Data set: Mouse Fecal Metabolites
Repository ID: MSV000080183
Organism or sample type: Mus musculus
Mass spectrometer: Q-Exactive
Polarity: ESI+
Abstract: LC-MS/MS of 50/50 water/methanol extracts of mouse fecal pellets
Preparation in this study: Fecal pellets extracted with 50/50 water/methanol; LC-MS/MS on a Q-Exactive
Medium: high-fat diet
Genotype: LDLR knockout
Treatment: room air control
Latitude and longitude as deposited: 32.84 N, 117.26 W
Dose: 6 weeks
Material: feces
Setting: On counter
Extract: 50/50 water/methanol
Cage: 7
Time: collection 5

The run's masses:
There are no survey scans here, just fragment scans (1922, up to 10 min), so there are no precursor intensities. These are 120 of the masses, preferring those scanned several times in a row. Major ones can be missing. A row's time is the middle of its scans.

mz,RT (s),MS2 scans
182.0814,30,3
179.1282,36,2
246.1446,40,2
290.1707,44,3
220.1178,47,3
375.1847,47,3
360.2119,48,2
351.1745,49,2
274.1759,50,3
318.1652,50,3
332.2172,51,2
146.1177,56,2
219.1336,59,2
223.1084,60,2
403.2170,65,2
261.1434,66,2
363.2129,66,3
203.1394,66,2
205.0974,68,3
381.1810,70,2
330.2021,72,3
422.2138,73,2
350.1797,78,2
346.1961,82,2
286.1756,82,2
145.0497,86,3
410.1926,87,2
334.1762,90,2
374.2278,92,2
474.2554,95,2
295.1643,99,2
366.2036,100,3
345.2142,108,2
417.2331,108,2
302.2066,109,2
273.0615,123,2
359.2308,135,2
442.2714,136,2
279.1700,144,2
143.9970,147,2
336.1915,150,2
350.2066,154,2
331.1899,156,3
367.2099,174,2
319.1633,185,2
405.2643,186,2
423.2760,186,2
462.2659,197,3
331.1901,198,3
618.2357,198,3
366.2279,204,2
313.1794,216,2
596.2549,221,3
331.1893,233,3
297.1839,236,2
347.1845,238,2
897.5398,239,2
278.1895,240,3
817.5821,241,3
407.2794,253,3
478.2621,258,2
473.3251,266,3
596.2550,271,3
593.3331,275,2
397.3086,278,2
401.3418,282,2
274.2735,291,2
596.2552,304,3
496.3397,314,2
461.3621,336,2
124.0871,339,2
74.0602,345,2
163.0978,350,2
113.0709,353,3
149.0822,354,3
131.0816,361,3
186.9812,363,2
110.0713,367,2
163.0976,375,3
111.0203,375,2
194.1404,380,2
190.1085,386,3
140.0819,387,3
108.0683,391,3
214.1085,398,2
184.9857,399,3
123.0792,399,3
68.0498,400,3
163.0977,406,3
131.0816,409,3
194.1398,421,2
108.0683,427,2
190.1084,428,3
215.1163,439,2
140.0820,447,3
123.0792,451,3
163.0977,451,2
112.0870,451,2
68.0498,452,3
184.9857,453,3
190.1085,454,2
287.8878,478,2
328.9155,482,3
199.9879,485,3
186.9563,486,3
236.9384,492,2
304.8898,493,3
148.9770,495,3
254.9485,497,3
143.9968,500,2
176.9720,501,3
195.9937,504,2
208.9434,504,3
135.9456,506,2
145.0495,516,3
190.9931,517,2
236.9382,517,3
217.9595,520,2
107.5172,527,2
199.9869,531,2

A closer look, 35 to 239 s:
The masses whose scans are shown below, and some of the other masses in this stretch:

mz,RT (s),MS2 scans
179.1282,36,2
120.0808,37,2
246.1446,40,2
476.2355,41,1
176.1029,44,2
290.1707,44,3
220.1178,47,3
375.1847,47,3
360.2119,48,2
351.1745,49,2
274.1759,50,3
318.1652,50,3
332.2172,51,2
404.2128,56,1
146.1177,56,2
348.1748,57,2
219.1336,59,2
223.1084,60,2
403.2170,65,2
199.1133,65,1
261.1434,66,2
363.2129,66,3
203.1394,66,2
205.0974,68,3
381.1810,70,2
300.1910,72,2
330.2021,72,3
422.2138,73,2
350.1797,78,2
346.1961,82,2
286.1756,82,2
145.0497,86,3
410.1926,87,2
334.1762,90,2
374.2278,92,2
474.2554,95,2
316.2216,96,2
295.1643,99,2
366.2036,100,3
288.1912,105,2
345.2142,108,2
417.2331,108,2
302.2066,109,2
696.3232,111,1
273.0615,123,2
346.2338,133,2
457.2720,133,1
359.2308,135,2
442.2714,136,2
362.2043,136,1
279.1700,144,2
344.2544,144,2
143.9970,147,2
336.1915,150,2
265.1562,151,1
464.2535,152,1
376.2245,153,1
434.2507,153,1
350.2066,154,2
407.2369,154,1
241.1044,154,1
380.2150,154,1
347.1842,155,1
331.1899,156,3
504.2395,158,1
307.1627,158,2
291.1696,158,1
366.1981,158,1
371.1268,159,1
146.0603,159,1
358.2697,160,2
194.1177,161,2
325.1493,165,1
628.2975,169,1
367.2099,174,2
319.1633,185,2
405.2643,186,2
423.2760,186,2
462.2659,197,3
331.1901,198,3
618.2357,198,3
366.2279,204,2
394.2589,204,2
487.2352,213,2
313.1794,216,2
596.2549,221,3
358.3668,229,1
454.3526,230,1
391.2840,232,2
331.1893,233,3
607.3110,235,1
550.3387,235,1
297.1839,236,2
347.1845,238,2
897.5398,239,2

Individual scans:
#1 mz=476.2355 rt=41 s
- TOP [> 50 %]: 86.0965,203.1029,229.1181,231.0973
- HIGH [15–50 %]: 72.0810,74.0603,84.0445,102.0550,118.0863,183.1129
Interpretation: Low-mass fragments fit 118.0863 C5H12NO2+, 102.0550 C4H8NO2+, 86.0965 C5H12N+, 84.0445 C4H6NO+, 74.0603 C3H8NO+, 72.0810 C4H10N+.

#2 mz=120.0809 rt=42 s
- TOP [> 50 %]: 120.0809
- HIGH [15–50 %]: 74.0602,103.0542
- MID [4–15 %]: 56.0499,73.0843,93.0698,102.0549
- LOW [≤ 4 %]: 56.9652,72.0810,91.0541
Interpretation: The ion is C8H10N+. Confidence 0.98.
Peak assignments: m/z 56.0499 C3H6N+ | m/z 91.0541 C7H7+ | m/z 93.0698 C7H9+ | m/z 103.0542 C8H7+ | m/z 120.0809 C8H10N+ (precursor)

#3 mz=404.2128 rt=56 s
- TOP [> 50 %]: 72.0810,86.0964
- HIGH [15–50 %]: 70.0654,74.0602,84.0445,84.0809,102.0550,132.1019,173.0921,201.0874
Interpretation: Low-mass fragments fit 102.0550 C4H8NO2+, 86.0964 C5H12N+, 84.0809 C5H10N+, 84.0445 C4H6NO+, 74.0602 C3H8NO+, 72.0810 C4H10N+, 70.0654 C4H8N+.

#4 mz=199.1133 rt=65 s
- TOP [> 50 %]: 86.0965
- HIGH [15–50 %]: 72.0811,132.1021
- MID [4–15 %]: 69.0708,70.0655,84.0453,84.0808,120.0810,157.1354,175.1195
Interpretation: Unknown.

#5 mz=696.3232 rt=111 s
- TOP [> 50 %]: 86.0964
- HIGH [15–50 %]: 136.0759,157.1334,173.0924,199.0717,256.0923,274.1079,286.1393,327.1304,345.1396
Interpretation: Low-mass fragments fit 86.0964 C5H12N+.

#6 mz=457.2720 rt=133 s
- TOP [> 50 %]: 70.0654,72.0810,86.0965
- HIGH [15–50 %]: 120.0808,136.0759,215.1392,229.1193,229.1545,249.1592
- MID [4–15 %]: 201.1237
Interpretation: Low-mass fragments fit 120.0808 C8H10N+, 86.0965 C5H12N+, 72.0810 C4H10N+, 70.0654 C4H8N+. Tentative formulas, best first: C23H41N2O5S+, score 0.20.

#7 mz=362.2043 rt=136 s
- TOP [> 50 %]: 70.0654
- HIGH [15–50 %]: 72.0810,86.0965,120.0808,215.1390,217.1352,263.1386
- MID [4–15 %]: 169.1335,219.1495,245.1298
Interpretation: C19H28N3O4+; most likely C19H27N3O4 as [M+H]+. No structure assigned. Confidence 0.81.
Peak assignments: m/z 70.0654 C4H8N+ | m/z 72.0810 C4H10N+ | m/z 86.0965 C5H12N+ | m/z 120.0808 C8H10N+ | m/z 169.1335 C9H17N2O+ | m/z 215.1390 C10H19N2O3+ | m/z 217.1352 C13H17N2O+ | m/z 219.1495 C13H19N2O+ | m/z 245.1298 C14H17N2O2+ | m/z 263.1386 C14H19N2O3+
Ranked candidates for C19H27N3O4 [M+H]+: Pro-Phe-Val, CC(C)C(NC(=O)C(Cc1ccccc1)NC(=O)C1CCCN1)C(=O)O: 0.09 | Phe-Pro-Val, CC(C)C(NC(=O)C1CCCN1C(=O)C(N)Cc1ccccc1)C(=O)O: 0.03 | not listed: 0.88

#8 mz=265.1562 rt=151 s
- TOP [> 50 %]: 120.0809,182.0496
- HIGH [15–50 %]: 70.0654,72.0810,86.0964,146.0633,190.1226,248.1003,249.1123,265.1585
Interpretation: [M+H]+ of C14H20N2O3; a weak lead is Valylphenylalanine, CC(C)C(N)C(=O)NC(Cc1ccccc1)C(=O)O or something close to it. Confidence 0.63. Likely class: Carboxylic acids and derivatives. A better scan would help confirm this.
Peak assignments: m/z 70.0654 C4H8N+ | m/z 72.0810 C4H10N+ | m/z 86.0964 C5H12N+ | m/z 120.0809 C8H10N+ | m/z 190.1226 C12H16NO+

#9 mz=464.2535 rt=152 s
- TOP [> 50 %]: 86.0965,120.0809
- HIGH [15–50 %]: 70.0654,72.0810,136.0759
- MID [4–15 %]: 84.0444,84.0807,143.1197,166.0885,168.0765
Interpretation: Low-mass fragments fit 120.0809 C8H10N+, 86.0965 C5H12N+, 84.0807 C5H10N+, 84.0444 C4H6NO+, 72.0810 C4H10N+, 70.0654 C4H8N+. Tentative formulas, best first: C27H34N3O4+, score 0.20.

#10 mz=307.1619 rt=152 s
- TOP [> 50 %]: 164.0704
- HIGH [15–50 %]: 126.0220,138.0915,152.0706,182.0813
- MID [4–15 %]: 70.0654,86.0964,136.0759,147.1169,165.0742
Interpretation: C16H23N2O4+; most likely C16H22N2O4 as [M+H]+. No structure assigned. Confidence 0.75.
Peak assignments: m/z 70.0654 C4H8N+ | m/z 86.0964 C5H12N+ | m/z 136.0759 C8H10NO+ | m/z 138.0915 C8H12NO+ | m/z 147.1169 C11H15+ | m/z 152.0706 C8H10NO2+ | m/z 164.0704 C9H10NO2+ | m/z 182.0813 C9H12NO3+

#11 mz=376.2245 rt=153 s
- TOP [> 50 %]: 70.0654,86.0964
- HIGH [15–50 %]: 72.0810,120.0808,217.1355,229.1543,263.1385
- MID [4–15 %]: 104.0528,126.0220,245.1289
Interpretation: C20H30N3O4+; most likely C20H29N3O4 as [M+H]+. No structure assigned. Confidence 0.75.
Peak assignments: m/z 70.0654 C4H8N+ | m/z 72.0810 C4H10N+ | m/z 86.0964 C5H12N+ | m/z 120.0808 C8H10N+ | m/z 229.1543 C11H21N2O3+ | m/z 245.1289 C14H17N2O2+ | m/z 263.1385 C14H19N2O3+

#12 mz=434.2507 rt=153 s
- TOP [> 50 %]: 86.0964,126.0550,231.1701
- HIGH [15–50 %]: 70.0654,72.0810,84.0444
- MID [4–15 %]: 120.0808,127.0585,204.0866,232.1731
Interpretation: C19H36N3O8+; most likely C19H35N3O8 as [M+H]+. No structure assigned. Confidence 0.88.
Peak assignments: m/z 70.0654 C4H8N+ | m/z 72.0810 C4H10N+ | m/z 84.0444 C4H6NO+ | m/z 86.0964 C5H12N+ | m/z 120.0808 C8H10N+ | m/z 126.0550 C6H8NO2+ | m/z 204.0866 C8H14NO5+ | m/z 231.1701 C11H23N2O3+

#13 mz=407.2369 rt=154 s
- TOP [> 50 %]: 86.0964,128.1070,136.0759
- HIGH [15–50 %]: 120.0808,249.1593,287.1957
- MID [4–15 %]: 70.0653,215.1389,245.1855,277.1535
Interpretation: Low-mass fragments fit 120.0808 C8H10N+, 86.0964 C5H12N+, 70.0653 C4H8N+.

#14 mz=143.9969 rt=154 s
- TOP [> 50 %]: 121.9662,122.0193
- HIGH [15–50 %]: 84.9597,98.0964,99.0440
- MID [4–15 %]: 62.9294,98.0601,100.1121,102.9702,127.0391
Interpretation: Likely inorganic or metal-containing ion. A better scan would help confirm this. Confidence 0.77.

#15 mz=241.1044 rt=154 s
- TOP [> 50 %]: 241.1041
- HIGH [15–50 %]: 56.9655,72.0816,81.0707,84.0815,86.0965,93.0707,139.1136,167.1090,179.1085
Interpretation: Low-mass fragments fit 86.0965 C5H12N+, 81.0707 C6H9+.

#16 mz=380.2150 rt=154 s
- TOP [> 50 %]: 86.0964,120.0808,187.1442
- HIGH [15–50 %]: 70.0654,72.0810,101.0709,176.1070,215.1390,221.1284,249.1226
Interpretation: C19H30N3O5+; most likely C19H29N3O5 as [M+H]+. No structure assigned. Confidence 0.95. Likely class: Polypeptides.
Peak assignments: m/z 70.0654 C4H8N+ | m/z 72.0810 C4H10N+ | m/z 86.0964 C5H12N+ | m/z 101.0709 C4H9N2O+ | m/z 120.0808 C8H10N+ | m/z 176.1070 C11H14NO+ | m/z 187.1442 C9H19N2O2+ | m/z 215.1390 C10H19N2O3+ | m/z 221.1284 C12H17N2O2+ | m/z 249.1226 C13H17N2O3+
Ranked candidates for C19H29N3O5 [M+H]+: Thr-Phe-Ile, CCC(C)C(NC(=O)C(Cc1ccccc1)NC(=O)C(N)C(C)O)C(=O)O: 0.16 | Thr-Phe-Leu, CC(C)CC(NC(=O)C(Cc1ccccc1)NC(=O)C(N)C(C)O)C(=O)O: 0.05 | not listed: 0.79

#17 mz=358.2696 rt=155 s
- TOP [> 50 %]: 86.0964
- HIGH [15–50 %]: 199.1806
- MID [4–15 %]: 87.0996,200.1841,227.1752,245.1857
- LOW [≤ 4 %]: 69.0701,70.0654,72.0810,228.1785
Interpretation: C18H36N3O4+; most likely C18H35N3O4 as [M+H]+. No structure assigned. Confidence 0.99.
Peak assignments: m/z 86.0964 C5H12N+ | m/z 199.1806 C11H23N2O+ | m/z 227.1752 C12H23N2O2+ | m/z 245.1857 C12H25N2O3+
Ranked candidates for C18H35N3O4 [M+H]+: Leu-leu-leu, CC(C)CC(N)C(=O)NC(CC(C)C)C(=O)NC(CC(C)C)C(=O)O: 0.15 | Ile-Ile-Ile, CCC(C)C(N)C(=O)NC(C(=O)NC(C(=O)O)C(C)CC)C(C)CC: 0.04 | not listed: 0.81

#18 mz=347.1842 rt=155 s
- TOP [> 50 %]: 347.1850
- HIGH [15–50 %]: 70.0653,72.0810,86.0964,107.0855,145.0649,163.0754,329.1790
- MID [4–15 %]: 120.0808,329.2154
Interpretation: Low-mass fragments fit 120.0808 C8H10N+, 107.0855 C8H11+, 86.0964 C5H12N+, 72.0810 C4H10N+, 70.0653 C4H8N+.

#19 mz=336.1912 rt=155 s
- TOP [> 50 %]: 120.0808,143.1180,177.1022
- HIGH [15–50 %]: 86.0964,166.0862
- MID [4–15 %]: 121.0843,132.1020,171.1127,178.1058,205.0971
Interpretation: [M+H]+ of C17H25N3O4; a weak lead is Gly-Leu-Phe, CC(C)CC(NC(=O)CN)C(=O)NC(Cc1ccccc1)C(=O)O or something close to it. Confidence 0.52. Likely class: Carboxylic acids and derivatives.
Peak assignments: m/z 86.0964 C5H12N+ | m/z 120.0808 C8H10N+ | m/z 132.1020 C6H14NO2+ | m/z 143.1180 C7H15N2O+ | m/z 166.0862 C9H12NO2+ | m/z 171.1127 C8H15N2O2+ | m/z 177.1022 C10H13N2O+ | m/z 205.0971 C11H13N2O2+
Ranked candidates for C17H25N3O4 [M+H]+: Gly-Leu-Phe, CC(C)CC(NC(=O)CN)C(=O)NC(Cc1ccccc1)C(=O)O: 0.29 | Gly-Phe-Leu, CC(C)CC(NC(=O)C(Cc1ccccc1)NC(=O)CN)C(=O)O: 0.05 | Gly-Phe-Ile, CCC(C)C(NC(=O)C(Cc1ccccc1)NC(=O)CN)C(=O)O: 0.05 | Gly-Ile-Phe, CCC(C)C(NC(=O)CN)C(=O)NC(Cc1ccccc1)C(=O)O: 0.05 | not listed: 0.56

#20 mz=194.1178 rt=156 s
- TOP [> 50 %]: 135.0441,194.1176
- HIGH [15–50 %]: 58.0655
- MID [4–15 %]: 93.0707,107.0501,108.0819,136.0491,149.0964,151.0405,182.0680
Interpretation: C11H16NO2+; most likely C11H15NO2 as [M+H]+. No structure assigned. Confidence 0.87.
Peak assignments: m/z 58.0655 C3H8N+ | m/z 93.0707 C7H9+ | m/z 107.0501 C7H7O+ | m/z 108.0819 C7H10N+ | m/z 135.0441 C8H7O2+ | m/z 149.0964 C10H13O+ | m/z 194.1176 C11H16NO2+ (precursor)

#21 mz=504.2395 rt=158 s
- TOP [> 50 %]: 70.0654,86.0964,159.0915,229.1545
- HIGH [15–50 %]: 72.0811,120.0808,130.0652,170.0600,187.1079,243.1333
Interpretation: Low-mass fragments fit 159.0915 C10H11N2+, 130.0652 C9H8N+, 120.0808 C8H10N+, 86.0964 C5H12N+, 72.0811 C4H10N+, 70.0654 C4H8N+. Tentative formulas, best first: C18H38N3O13+, score 0.15.

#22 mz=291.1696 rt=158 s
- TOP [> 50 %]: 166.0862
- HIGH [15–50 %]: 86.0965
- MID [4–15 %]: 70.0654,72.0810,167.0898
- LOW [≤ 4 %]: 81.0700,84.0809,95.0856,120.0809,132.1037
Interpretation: Low-mass fragments fit 86.0965 C5H12N+, 70.0654 C4H8N+. Tentative formulas, best first: C16H23N2O3+, score 0.38.

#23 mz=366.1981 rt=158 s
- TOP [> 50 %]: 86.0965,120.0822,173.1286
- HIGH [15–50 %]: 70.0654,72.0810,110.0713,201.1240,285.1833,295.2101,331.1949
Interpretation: Low-mass fragments fit 86.0965 C5H12N+, 72.0810 C4H10N+, 70.0654 C4H8N+.

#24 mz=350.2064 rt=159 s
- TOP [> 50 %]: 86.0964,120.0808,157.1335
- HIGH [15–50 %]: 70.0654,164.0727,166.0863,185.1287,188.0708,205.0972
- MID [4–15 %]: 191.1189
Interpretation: [M+H]+ of C18H27N3O4; a weak lead is Ala-Leu-Phe, CC(C)CC(NC(=O)C(C)N)C(=O)NC(Cc1ccccc1)C(=O)O or something close to it. Confidence 0.52. Likely class: Polypeptides.
Peak assignments: m/z 70.0654 C4H8N+ | m/z 86.0964 C5H12N+ | m/z 120.0808 C8H10N+ | m/z 157.1335 C8H17N2O+ | m/z 166.0863 C9H12NO2+ | m/z 185.1287 C9H17N2O2+ | m/z 188.0708 C11H10NO2+ | m/z 191.1189 C11H15N2O+ | m/z 205.0972 C11H13N2O2+
Ranked candidates for C18H27N3O4 [M+H]+: Ala-Leu-Phe, CC(C)CC(NC(=O)C(C)N)C(=O)NC(Cc1ccccc1)C(=O)O: 0.40 | Ala-Ile-Phe, CCC(C)C(NC(=O)C(C)N)C(=O)NC(Cc1ccccc1)C(=O)O: 0.04 | Ala-Phe-Leu, CC(C)CC(NC(=O)C(Cc1ccccc1)NC(=O)C(C)N)C(=O)O: 0.03 | not listed: 0.53

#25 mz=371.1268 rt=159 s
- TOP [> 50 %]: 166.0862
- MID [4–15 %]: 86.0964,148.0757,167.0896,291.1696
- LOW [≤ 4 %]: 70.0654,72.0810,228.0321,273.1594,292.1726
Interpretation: Low-mass fragments fit 86.0964 C5H12N+. Tentative formulas, best first: C16H23N2O6S+, score 0.35.

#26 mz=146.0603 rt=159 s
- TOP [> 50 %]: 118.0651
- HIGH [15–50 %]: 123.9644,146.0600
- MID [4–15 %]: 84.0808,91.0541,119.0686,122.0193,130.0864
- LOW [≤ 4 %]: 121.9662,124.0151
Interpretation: The ion is C9H8NO+. Confidence 0.97. Likely class: Indoles and derivatives. A better scan would help confirm this.
Peak assignments: m/z 91.0541 C7H7+ | m/z 118.0651 C8H8N+ | m/z 146.0600 C9H8NO+ (precursor)

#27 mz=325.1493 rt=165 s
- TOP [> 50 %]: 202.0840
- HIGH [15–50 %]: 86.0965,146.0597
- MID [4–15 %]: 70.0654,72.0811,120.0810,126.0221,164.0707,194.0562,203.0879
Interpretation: Low-mass fragments fit 120.0810 C8H10N+, 86.0965 C5H12N+, 72.0811 C4H10N+, 70.0654 C4H8N+.

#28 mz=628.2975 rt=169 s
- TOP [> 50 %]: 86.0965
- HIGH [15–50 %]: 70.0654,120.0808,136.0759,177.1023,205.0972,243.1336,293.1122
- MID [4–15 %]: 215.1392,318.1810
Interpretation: C31H42N5O9+; most likely C31H41N5O9 as [M+H]+. No structure assigned. Confidence 0.78.
Peak assignments: m/z 70.0654 C4H8N+ | m/z 86.0965 C5H12N+ | m/z 120.0808 C8H10N+ | m/z 136.0759 C8H10NO+ | m/z 177.1023 C10H13N2O+ | m/z 205.0972 C11H13N2O2+ | m/z 215.1392 C10H19N2O3+ | m/z 243.1336 C11H19N2O4+ | m/z 293.1122 C14H17N2O5+ | m/z 318.1810 C17H24N3O3+
Ranked candidates for C31H41N5O9 [M+H]+: CC(C)CC(NC(=O)C(Cc1ccccc1)NC(=O)C(CCC(=O)O)NC(=O)C(N)Cc1ccc(O)cc1)C(=O)NCC(=O)O: 0.07 | CCC(C)C(NC(=O)C(N)CCC(=O)O)C(=O)NCC(=O)NC(Cc1ccccc1)C(=O)NC(Cc1ccc(O)cc1)C(=O)O (in silico): 0.06 | CC(C)CC(NC(=O)C(Cc1ccccc1)NC(=O)CN)C(=O)NC(CCC(=O)O)C(=O)NC(Cc1ccc(O)cc1)C(=O)O (in silico): 0.04 | CC(C)CC(NC(=O)CN)C(=O)NC(Cc1ccccc1)C(=O)NC(CCC(=O)O)C(=O)NC(Cc1ccc(O)cc1)C(=O)O: 0.04 | not listed: 0.79

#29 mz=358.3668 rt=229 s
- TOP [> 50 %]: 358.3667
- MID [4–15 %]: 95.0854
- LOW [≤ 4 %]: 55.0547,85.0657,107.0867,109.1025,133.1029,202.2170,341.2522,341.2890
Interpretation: Best ion formula, uncertain: C22H48NO2+. A better scan would help confirm this.

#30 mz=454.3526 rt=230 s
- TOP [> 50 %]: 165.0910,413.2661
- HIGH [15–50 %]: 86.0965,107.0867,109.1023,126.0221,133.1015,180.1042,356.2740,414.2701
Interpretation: Best ion formula, uncertain: C26H48NO5+. A better scan would help confirm this. Much of the strong signal is not assigned to this ion.

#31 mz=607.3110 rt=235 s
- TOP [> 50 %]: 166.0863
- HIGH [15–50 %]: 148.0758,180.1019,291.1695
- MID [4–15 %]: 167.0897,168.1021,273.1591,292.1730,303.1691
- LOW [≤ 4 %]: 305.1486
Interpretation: Best ion formula, uncertain: C33H43N4O7+. Confidence 0.88. Likely class: Tetrapyrroles and derivatives.
Peak assignments: m/z 148.0758 C9H10NO+ | m/z 166.0863 C9H12NO2+ | m/z 168.1021 C9H14NO2+ | m/z 180.1019 C10H14NO2+ | m/z 273.1591 C16H21N2O2+ | m/z 291.1695 C16H23N2O3+ | m/z 303.1691 C17H23N2O3+

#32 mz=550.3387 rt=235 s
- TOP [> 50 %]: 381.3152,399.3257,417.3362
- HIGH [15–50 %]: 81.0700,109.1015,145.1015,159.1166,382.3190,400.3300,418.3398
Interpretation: C27H52NO8S+; most likely C27H48O8S as [M+NH4]+. No structure assigned.

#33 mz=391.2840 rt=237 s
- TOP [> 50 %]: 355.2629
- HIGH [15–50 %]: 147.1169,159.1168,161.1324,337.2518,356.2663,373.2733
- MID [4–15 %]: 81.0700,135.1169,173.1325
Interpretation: Likely cholic acid, CC(CCC(=O)O)C1CCC2C3C(O)CC4CC(O)CCC4(C)C3CC(O)C12C or a close isomer (C24H40O5, [M+H-H2O]+). Confidence 0.74. Likely class: Steroids and steroid derivatives.
Peak assignments: m/z 81.0700 C6H9+ | m/z 135.1169 C10H15+ | m/z 147.1169 C11H15+ | m/z 159.1168 C12H15+ | m/z 161.1324 C12H17+ | m/z 173.1325 C13H17+ | m/z 337.2518 C24H33O+ | m/z 355.2629 C24H35O2+ | m/z 373.2733 C24H37O3+
Ranked candidates: cholic acid, CC(CCC(=O)O)C1CCC2C3C(O)CC4CC(O)CCC4(C)C3CC(O)C12C as [M+H-H2O]+: 0.35 | CC(CCC(=O)O)C1CCC2C3CCC4CC(O)CCC4(C)C34OC4CC12C as [M+H]+: 0.04 | 3beta-Hydroxy-11-oxo-5beta-cholan-24-oic Acid, CC(CCC(=O)O)C1CCC2C3CCC4CC(O)CCC4(C)C3C(=O)CC12C as [M+H]+: 0.04 | CC(CCC(=O)O)C1CCC2C3C(O)CC4CC(O)CCC4(C)C3C(O)CC12C as [M+H-H2O]+: 0.04 | 3alpha,12alpha,15alpha-Trihydroxy-5beta-cholan-24-oic Acid, CC(CCC(=O)O)C1CC(O)C2C3CCC4CC(O)CCC4(C)C3CC(O)C12C as [M+H-H2O]+: 0.04 | not listed: 0.49

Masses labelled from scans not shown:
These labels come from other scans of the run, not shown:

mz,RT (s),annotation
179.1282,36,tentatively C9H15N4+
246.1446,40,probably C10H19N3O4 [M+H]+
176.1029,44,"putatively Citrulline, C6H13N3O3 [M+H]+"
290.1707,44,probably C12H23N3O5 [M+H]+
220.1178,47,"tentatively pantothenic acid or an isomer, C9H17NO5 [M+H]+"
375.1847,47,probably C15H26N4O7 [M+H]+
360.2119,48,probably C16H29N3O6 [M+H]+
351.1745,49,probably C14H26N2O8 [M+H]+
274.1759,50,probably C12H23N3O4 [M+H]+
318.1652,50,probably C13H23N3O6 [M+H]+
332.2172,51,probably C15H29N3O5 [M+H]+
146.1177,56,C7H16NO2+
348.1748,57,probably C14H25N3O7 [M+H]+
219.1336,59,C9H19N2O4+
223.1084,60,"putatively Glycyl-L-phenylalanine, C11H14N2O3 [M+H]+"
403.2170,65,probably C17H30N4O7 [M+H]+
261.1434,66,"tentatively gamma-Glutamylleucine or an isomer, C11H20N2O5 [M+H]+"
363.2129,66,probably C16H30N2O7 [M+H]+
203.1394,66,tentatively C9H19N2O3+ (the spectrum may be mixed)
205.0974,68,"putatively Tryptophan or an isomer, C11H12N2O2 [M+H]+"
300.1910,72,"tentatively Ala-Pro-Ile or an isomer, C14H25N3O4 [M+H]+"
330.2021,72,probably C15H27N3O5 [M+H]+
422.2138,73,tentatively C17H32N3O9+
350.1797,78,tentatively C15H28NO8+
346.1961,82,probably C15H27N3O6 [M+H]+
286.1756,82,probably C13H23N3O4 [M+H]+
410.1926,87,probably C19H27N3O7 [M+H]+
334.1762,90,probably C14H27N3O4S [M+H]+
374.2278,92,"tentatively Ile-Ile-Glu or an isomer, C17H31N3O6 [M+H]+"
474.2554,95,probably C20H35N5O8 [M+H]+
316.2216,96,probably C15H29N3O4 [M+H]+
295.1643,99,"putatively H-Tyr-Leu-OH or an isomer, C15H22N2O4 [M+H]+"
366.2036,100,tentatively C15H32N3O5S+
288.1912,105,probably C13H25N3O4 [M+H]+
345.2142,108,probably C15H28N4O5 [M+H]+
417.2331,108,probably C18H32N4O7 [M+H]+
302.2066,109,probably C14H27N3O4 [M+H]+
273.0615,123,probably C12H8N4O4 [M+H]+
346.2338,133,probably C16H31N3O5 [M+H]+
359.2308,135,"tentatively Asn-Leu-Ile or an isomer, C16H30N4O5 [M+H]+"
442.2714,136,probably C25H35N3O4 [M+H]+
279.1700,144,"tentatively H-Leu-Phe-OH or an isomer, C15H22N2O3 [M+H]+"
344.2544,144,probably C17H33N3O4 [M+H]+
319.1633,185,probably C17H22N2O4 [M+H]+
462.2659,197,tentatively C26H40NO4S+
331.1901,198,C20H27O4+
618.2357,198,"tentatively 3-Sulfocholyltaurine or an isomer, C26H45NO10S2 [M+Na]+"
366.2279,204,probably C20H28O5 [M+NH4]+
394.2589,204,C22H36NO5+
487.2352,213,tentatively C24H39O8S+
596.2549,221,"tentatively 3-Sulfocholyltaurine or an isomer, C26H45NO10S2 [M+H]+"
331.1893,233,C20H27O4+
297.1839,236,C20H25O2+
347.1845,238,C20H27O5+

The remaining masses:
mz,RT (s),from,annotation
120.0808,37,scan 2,C8H10N+
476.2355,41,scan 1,unlabelled
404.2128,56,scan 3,unlabelled
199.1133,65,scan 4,unlabelled
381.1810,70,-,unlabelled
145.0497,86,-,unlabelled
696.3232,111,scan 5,unlabelled
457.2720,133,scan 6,unlabelled
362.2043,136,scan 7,probably C19H27N3O4 [M+H]+
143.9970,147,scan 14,probably an inorganic or metal-containing ion
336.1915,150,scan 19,"tentatively Gly-Leu-Phe or an isomer, C17H25N3O4 [M+H]+"
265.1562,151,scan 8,"tentatively Valylphenylalanine or an isomer, C14H20N2O3 [M+H]+"
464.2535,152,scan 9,unlabelled
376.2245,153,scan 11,probably C20H29N3O4 [M+H]+
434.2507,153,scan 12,probably C19H35N3O8 [M+H]+
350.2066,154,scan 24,"tentatively Ala-Leu-Phe or an isomer, C18H27N3O4 [M+H]+"
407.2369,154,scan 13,unlabelled
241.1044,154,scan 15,unlabelled
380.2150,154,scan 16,probably C19H29N3O5 [M+H]+
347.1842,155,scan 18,unlabelled
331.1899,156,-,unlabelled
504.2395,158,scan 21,unlabelled
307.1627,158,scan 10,probably C16H22N2O4 [M+H]+
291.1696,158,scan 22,unlabelled
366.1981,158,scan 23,unlabelled
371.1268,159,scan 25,unlabelled
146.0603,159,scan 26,probably C9H8NO+
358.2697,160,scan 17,probably C18H35N3O4 [M+H]+
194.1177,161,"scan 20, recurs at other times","probably C11H15NO2 [M+H]+ (perhaps background, or a peak's tail)"
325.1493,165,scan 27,unlabelled
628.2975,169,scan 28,probably C31H41N5O9 [M+H]+
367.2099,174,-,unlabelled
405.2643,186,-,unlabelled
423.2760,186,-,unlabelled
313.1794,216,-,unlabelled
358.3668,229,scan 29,tentatively C22H48NO2+
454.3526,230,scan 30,tentatively C26H48NO5+ (the spectrum may be mixed)
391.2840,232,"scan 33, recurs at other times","likely cholic acid or an isomer, C24H40O5 [M+H-H2O]+ (perhaps background, or a peak's tail)"
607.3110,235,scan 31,tentatively C33H43N4O7+
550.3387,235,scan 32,probably C27H48O8S [M+NH4]+
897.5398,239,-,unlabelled